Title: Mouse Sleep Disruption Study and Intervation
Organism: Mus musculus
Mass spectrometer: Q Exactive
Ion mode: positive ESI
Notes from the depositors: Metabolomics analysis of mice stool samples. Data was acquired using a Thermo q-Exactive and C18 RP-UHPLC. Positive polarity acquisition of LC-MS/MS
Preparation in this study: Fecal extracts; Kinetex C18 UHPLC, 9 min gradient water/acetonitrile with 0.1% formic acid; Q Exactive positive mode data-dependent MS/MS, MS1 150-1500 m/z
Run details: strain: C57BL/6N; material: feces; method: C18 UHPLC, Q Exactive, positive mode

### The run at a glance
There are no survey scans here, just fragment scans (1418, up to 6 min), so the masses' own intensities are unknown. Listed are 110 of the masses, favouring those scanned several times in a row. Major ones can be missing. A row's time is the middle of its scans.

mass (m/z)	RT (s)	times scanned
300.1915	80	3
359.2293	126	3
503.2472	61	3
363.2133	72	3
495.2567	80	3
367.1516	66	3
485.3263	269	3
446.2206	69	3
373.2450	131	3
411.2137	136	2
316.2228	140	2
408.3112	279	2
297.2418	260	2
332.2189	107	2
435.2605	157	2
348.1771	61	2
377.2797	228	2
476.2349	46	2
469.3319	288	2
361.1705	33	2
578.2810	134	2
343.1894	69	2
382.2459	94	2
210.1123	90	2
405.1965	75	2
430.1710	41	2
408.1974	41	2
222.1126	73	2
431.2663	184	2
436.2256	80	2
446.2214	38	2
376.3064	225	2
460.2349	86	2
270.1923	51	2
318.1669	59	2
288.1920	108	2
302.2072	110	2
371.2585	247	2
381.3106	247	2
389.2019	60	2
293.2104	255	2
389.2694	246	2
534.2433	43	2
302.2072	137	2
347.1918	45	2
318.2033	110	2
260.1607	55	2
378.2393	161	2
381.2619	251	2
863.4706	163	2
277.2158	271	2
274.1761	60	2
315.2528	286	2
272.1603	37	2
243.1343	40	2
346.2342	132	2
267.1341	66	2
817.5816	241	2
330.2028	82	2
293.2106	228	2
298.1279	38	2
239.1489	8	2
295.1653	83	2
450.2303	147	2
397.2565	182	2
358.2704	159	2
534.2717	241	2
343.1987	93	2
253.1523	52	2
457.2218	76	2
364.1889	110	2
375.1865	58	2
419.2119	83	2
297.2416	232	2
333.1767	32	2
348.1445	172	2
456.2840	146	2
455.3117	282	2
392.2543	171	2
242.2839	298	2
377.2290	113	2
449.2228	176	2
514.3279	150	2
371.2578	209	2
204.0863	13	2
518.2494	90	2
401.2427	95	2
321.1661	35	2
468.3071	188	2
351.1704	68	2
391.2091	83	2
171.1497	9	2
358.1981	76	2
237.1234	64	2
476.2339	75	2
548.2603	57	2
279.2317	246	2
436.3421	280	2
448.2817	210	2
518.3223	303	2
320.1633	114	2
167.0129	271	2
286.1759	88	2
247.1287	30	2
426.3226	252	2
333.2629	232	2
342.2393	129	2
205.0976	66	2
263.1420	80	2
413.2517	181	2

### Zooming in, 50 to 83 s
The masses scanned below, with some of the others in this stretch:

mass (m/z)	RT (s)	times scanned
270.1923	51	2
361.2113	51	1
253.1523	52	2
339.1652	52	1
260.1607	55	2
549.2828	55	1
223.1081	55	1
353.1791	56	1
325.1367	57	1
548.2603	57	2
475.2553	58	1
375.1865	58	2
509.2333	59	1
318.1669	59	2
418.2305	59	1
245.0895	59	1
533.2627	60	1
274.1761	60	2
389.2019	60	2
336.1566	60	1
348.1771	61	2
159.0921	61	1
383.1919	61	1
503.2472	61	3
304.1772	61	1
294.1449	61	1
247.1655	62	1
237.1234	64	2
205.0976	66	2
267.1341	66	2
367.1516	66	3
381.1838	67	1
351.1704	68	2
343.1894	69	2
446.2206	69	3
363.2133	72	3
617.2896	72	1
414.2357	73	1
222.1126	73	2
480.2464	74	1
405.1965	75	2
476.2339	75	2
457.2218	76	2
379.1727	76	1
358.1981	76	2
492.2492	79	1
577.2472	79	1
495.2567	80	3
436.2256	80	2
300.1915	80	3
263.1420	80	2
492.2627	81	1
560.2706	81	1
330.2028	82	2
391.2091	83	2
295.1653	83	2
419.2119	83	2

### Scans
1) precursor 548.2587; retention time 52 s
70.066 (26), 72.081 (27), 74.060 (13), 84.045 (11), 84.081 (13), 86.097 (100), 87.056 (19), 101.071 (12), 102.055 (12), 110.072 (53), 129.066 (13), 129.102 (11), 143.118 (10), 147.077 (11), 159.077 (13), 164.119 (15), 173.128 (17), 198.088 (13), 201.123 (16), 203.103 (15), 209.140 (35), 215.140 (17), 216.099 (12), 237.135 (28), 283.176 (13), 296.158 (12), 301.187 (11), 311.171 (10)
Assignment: Ion formula probably C22H38N5O11+. This scan alone may not settle the call. Confidence 0.55.

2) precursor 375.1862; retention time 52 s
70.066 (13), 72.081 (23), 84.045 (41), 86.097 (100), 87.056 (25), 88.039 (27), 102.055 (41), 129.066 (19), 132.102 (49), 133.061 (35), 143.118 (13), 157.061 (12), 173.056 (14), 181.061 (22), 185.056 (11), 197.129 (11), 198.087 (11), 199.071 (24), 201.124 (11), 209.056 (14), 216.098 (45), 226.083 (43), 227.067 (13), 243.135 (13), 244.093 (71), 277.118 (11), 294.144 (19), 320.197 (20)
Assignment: Assigned product ions: 244.093 C9H14N3O5+, 86.097 C5H12N+. Tentatively Asn-Glu-Ile, CCC(C)C(NC(=O)C(CCC(=O)O)NC(=O)C(N)CC(N)=O)C(=O)O or a related isomer (C15H26N4O7, [M+H]+). Confidence 0.52. Class: Polypeptides.
Candidates for C15H26N4O7 [M+H]+, with the chance of each: Asn-Glu-Ile, CCC(C)C(NC(=O)C(CCC(=O)O)NC(=O)C(N)CC(N)=O)C(=O)O (0.34); Asn-Glu-Leu, CC(C)CC(NC(=O)C(CCC(=O)O)NC(=O)C(N)CC(N)=O)C(=O)O (0.03); something else (0.63)

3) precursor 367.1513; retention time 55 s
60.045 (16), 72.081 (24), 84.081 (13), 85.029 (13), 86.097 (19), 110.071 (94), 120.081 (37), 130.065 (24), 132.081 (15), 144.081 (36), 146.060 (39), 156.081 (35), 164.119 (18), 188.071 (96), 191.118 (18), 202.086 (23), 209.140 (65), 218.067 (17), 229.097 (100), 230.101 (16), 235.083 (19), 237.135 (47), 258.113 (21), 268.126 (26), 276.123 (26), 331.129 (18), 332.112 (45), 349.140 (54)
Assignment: Precursor loses H2O to 349.140, C6H8O6 to 191.118. Likely formula C17H22N2O7 ([M+H]+, ion C17H23N2O7+). This scan alone may not settle the call. Confidence 0.72.

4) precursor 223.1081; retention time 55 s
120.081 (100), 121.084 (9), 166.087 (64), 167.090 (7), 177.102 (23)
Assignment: Neutral losses: CH2O2 (formic acid (or H2O + CO)) to 177.102. [M+H]+, C11H14N2O3, NCC(=O)NC(Cc1ccccc1)C(=O)O, Glycyl-L-phenylalanine [level 2]. (Carboxylic acids and derivatives)

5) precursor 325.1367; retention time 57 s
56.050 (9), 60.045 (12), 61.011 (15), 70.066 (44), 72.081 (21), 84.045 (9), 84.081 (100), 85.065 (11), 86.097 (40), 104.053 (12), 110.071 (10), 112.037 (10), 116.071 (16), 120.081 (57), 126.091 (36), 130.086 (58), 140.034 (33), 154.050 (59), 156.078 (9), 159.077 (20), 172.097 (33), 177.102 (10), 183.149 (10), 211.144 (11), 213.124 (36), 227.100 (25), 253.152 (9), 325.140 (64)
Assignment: Low-mass fragments fit 140.034 C6H6NO3+, 86.097 C5H12N+, 84.081 C5H10N+, 72.081 C4H10N+, 70.066 C4H8N+. Often a marker: 86.097 (leucine or isoleucine immonium), 84.081 (lysine or pipecolate immonium), 70.066 (proline immonium); isomers are possible.

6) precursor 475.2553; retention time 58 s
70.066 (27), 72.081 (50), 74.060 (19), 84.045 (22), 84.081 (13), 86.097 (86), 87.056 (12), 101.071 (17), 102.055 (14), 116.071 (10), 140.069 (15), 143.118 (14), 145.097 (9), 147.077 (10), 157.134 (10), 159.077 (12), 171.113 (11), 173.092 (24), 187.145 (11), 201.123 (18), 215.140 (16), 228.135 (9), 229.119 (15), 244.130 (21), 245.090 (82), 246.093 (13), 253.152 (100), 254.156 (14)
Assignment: Low-mass fragments fit 86.097 C5H12N+, 84.045 C4H6NO+, 74.060 C3H8NO+, 72.081 C4H10N+, 70.066 C4H8N+. Often a marker: 86.097 (leucine or isoleucine immonium), 84.045 (glutamate or glutamine fragment), 70.066 (proline immonium); isomers are possible.

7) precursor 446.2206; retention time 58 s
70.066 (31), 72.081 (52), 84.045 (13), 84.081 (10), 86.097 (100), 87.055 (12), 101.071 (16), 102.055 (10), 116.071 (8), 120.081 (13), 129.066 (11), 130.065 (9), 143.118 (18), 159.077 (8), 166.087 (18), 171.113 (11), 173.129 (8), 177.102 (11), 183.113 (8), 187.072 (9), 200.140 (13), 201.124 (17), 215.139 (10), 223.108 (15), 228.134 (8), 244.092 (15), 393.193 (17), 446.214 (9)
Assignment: Low-mass fragments fit 101.071 C4H9N2O+, 86.097 C5H12N+, 84.045 C4H6NO+, 72.081 C4H10N+, 70.066 C4H8N+. Often a marker: 86.097 (leucine or isoleucine immonium), 70.066 (proline immonium); isomers are possible.

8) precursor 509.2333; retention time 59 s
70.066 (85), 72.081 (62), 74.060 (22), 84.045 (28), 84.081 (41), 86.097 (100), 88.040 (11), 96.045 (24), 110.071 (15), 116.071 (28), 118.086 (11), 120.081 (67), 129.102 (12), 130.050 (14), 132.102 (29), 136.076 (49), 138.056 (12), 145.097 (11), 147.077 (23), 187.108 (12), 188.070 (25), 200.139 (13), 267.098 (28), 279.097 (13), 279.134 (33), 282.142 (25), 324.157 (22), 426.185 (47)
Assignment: Low-mass fragments fit 136.076 C8H10NO+, 86.097 C5H12N+, 84.081 C5H10N+, 72.081 C4H10N+, 70.066 C4H8N+. Often a marker: 136.076 (tyrosine immonium), 86.097 (leucine or isoleucine immonium), 84.081 (lysine or pipecolate immonium); isomers are possible. Tentative formulas, best first: C21H37N2O12+, score 0.33.

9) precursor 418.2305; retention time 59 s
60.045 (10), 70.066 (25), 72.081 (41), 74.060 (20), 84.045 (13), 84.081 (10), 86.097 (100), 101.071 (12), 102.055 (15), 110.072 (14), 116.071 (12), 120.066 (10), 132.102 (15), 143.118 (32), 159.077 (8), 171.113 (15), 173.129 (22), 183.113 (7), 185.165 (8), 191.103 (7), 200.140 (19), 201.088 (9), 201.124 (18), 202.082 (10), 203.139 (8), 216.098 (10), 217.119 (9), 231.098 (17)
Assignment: Ion formula probably C17H32N5O7+. This scan alone may not settle the call. Confidence 0.72.

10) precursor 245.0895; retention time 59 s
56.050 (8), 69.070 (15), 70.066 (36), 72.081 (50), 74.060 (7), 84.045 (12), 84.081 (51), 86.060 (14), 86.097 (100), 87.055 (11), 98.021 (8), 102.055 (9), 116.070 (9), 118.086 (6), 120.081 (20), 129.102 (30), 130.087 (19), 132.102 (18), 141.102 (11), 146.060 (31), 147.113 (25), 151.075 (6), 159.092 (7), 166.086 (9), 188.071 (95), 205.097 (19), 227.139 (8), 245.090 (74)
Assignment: Appears at about the same time as scan 4, and the two masses fit one molecule, C11H14N2O3, as [M+H]+ there and [M+Na]+ here. From this scan alone: [M+Na]+ of C11H14N2O3; probably Glycyl-phenylalanine, NCC(=O)NC(Cc1ccccc1)C(=O)O or a near isomer. Confidence 0.86. Class: Carboxylic acids and derivatives. Another ion of the same compound would help confirm this.

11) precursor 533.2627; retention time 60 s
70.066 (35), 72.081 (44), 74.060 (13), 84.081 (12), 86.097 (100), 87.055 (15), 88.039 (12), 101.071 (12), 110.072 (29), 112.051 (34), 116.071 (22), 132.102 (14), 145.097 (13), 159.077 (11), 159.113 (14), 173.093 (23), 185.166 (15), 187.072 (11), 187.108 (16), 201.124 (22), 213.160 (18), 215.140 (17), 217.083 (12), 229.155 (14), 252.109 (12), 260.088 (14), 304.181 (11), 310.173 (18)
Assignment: Low-mass fragments fit 116.071 C5H10NO2+, 87.055 C3H7N2O+, 86.097 C5H12N+, 72.081 C4H10N+, 70.066 C4H8N+. Often a marker: 86.097 (leucine or isoleucine immonium), 70.066 (proline immonium); isomers are possible.

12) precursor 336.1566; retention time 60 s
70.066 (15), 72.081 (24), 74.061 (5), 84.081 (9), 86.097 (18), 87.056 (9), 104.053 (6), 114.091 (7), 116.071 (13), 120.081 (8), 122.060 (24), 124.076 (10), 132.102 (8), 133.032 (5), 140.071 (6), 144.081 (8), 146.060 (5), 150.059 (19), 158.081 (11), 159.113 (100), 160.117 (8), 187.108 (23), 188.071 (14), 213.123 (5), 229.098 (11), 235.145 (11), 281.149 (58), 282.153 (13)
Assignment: Likely formula C16H21N3O5 ([M+H]+, ion C16H22N3O5+). Confidence 0.84. Class: Carboxylic acids and derivatives. This scan alone may not settle the call.
Candidates for C16H21N3O5 [M+H]+, with the chance of each: Gly-Tyr-Pro, NCC(=O)NC(Cc1ccc(O)cc1)C(=O)N1CCCC1C(=O)O (0.39); something else (0.61)

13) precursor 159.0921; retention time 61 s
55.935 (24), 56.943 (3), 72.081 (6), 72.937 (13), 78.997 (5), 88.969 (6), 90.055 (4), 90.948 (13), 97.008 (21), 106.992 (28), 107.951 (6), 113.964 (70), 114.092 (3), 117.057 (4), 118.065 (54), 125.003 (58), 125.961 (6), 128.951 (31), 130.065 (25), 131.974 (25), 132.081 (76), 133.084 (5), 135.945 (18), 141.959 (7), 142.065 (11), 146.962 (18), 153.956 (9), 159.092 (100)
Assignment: Precursor loses NH3 to 142.065, HCN to 132.081. Ion formula C10H11N2+; adduct and structure open. This scan alone may not settle the call. Some main peaks are unassigned, so the spectrum may be mixed.

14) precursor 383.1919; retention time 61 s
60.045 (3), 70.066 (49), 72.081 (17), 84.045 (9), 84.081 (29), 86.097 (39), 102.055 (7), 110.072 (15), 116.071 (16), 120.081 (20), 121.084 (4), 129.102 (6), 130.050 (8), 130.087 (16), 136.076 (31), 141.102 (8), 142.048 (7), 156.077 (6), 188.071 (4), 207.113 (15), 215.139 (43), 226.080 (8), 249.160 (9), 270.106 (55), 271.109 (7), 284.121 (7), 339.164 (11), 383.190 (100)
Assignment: Fragment formulas: 270.106 C9H17N3NaO5+, 215.139 C10H19N2O3+, 136.076 C8H10NO+, 86.097 C5H12N+, 84.081 C5H10N+, 70.066 C4H8N+. Likely formula C15H28N4O6 ([M+Na]+, ion C15H28N4NaO6+). Confidence 0.84.

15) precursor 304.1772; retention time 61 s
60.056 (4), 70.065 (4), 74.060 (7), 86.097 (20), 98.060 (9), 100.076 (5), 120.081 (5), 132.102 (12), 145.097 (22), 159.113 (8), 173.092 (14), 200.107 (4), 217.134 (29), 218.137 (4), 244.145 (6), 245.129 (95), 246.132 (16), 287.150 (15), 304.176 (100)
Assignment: Precursor loses NH3 to 287.150. Peaks explained: 245.129 C14H17N2O2+, 217.134 C13H17N2O+, 145.097 C6H13N2O2+, 86.097 C5H12N+. Ion formula probably C15H22N5O2+. Confidence 0.74.
Candidates for C15H21N5O2 [M+H]+, with the chance of each: N=C(N)NCCCC1NC(=O)C(Cc2ccccc2)NC1=O (0.17); something else (0.83)

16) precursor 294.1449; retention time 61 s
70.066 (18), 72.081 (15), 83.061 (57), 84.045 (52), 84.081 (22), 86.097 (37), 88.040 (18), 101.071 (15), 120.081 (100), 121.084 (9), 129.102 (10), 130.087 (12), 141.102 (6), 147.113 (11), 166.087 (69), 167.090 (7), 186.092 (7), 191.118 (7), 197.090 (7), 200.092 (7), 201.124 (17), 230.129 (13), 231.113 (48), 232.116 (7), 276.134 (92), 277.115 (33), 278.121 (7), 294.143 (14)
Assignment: Precursor loses H2O to 276.134, CH2O2 + H2O to 230.129. Assigned product ions: 276.134 C14H18N3O3+, 166.087 C9H12NO2+, 84.045 C4H6NO+, 83.061 C4H7N2+. Tentatively Gln-Phe, NC(=O)CCC(N)C(=O)NC(Cc1ccccc1)C(=O)O or a related isomer (C14H19N3O4, [M+H]+). Confidence 0.66. Class: Carboxylic acids and derivatives.

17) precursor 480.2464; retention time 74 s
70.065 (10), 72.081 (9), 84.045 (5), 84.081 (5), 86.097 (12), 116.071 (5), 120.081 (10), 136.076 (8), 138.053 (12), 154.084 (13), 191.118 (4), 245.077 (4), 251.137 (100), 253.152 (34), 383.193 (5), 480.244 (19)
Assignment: Low-mass fragments fit 86.097 C5H12N+, 84.045 C4H6NO+, 72.081 C4H10N+, 70.065 C4H8N+.

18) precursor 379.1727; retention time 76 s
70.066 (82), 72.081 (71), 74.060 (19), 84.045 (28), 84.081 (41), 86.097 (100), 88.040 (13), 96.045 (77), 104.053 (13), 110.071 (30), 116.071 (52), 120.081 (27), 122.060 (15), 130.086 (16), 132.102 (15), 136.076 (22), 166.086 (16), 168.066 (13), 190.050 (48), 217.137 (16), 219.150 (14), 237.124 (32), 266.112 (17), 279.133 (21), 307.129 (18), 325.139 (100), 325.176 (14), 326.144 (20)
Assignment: Likely formula C15H27N3O6S ([M+H]+, ion C15H28N3O6S+). What was isolated is the M+1 isotope of that ion. Confidence 0.75.

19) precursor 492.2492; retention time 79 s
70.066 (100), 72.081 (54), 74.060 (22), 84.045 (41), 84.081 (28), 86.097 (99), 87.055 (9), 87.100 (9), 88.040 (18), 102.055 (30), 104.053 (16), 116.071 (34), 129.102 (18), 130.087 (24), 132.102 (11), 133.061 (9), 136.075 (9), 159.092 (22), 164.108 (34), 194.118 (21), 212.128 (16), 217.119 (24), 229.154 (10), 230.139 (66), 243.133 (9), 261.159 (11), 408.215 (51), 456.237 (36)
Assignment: Low-mass fragments fit 116.071 C5H10NO2+, 86.097 C5H12N+, 84.045 C4H6NO+, 72.081 C4H10N+, 70.066 C4H8N+. Often a marker: 86.097 (leucine or isoleucine immonium), 84.045 (glutamate or glutamine fragment), 70.066 (proline immonium); isomers are possible. Tentative formulas, best first: C28H34N3O5+, score 0.12.

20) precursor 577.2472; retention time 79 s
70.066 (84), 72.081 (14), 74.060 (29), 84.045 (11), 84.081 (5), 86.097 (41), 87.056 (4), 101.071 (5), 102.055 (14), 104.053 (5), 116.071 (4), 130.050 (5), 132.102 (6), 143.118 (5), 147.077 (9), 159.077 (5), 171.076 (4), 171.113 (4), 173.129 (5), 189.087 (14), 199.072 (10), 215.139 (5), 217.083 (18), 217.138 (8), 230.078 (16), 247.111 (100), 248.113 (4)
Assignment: Low-mass fragments fit 102.055 C4H8NO2+, 86.097 C5H12N+, 74.060 C3H8NO+, 72.081 C4H10N+, 70.066 C4H8N+. Often a marker: 70.066 (proline immonium); isomers are possible. Tentative formulas, best first: C21H41N2O16+, score 0.10.

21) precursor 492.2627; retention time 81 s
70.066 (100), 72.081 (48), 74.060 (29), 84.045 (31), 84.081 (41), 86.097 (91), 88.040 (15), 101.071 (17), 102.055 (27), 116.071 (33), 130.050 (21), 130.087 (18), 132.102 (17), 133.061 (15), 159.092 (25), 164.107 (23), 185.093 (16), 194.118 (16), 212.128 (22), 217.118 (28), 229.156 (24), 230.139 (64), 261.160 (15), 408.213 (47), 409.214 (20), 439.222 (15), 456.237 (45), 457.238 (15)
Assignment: Low-mass fragments fit 116.071 C5H10NO2+, 86.097 C5H12N+, 84.081 C5H10N+, 72.081 C4H10N+, 70.066 C4H8N+. Often a marker: 86.097 (leucine or isoleucine immonium), 84.081 (lysine or pipecolate immonium), 70.066 (proline immonium); isomers are possible.

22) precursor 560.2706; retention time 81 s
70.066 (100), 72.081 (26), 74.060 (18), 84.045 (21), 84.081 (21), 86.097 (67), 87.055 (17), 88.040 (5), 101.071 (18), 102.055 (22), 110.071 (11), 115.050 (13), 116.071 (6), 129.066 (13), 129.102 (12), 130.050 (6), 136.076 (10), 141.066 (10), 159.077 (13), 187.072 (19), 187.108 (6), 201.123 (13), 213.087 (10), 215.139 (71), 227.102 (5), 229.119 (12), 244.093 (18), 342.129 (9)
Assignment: Low-mass fragments fit 102.055 C4H8NO2+, 86.097 C5H12N+, 84.081 C5H10N+, 72.081 C4H10N+, 70.066 C4H8N+. Often a marker: 86.097 (leucine or isoleucine immonium), 84.081 (lysine or pipecolate immonium), 70.066 (proline immonium); isomers are possible.

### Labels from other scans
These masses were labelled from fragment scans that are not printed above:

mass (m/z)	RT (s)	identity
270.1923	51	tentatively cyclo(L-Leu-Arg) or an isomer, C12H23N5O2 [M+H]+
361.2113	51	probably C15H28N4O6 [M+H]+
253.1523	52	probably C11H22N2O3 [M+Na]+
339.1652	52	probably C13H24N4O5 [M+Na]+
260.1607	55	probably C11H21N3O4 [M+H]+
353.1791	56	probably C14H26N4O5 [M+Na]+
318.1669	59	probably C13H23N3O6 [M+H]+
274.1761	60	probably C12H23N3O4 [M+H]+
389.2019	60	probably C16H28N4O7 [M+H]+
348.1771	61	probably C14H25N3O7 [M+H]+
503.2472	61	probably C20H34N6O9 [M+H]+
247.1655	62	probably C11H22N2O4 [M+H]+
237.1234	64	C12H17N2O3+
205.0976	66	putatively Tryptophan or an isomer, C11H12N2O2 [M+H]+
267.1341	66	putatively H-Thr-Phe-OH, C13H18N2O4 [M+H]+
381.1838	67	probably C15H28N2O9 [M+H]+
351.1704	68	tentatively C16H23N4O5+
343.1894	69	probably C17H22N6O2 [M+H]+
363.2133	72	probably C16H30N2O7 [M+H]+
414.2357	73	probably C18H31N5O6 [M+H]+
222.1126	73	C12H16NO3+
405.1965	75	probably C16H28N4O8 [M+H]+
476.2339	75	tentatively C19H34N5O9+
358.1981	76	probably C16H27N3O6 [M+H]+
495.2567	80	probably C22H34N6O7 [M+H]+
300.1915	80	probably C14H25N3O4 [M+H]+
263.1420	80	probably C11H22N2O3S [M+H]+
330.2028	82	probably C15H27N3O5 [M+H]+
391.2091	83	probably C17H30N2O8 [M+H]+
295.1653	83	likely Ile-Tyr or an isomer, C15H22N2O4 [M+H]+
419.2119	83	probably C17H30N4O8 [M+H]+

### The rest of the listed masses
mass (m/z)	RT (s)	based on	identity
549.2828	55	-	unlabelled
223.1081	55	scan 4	putatively Glycyl-L-phenylalanine, C11H14N2O3 [M+H]+
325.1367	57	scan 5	unlabelled
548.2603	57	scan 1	tentatively C22H38N5O11+
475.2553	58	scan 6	unlabelled
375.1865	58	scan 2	tentatively Asn-Glu-Ile or an isomer, C15H26N4O7 [M+H]+
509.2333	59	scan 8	unlabelled
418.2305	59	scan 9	tentatively C17H32N5O7+
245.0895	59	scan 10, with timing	likely Glycyl-phenylalanine or an isomer, C11H14N2O3 [M+Na]+, though it may just be [M+Na]+ of the molecule that gives 223.1081 (putatively Glycyl-L-phenylalanine)
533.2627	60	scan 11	unlabelled
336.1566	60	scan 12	probably C16H21N3O5 [M+H]+
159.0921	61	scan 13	probably C10H11N2+ (the spectrum may be mixed)
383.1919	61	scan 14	probably C15H28N4O6 [M+Na]+
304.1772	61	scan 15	tentatively C15H22N5O2+
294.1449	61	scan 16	tentatively Gln-Phe or an isomer, C14H19N3O4 [M+H]+
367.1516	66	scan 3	probably C17H22N2O7 [M+H]+
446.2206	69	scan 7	unlabelled
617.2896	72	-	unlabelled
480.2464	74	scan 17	unlabelled
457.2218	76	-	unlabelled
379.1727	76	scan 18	perhaps an isotope peak of C15H28N3O6S+
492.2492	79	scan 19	unlabelled
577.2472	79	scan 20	unlabelled
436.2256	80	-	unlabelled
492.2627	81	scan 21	unlabelled
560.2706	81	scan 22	unlabelled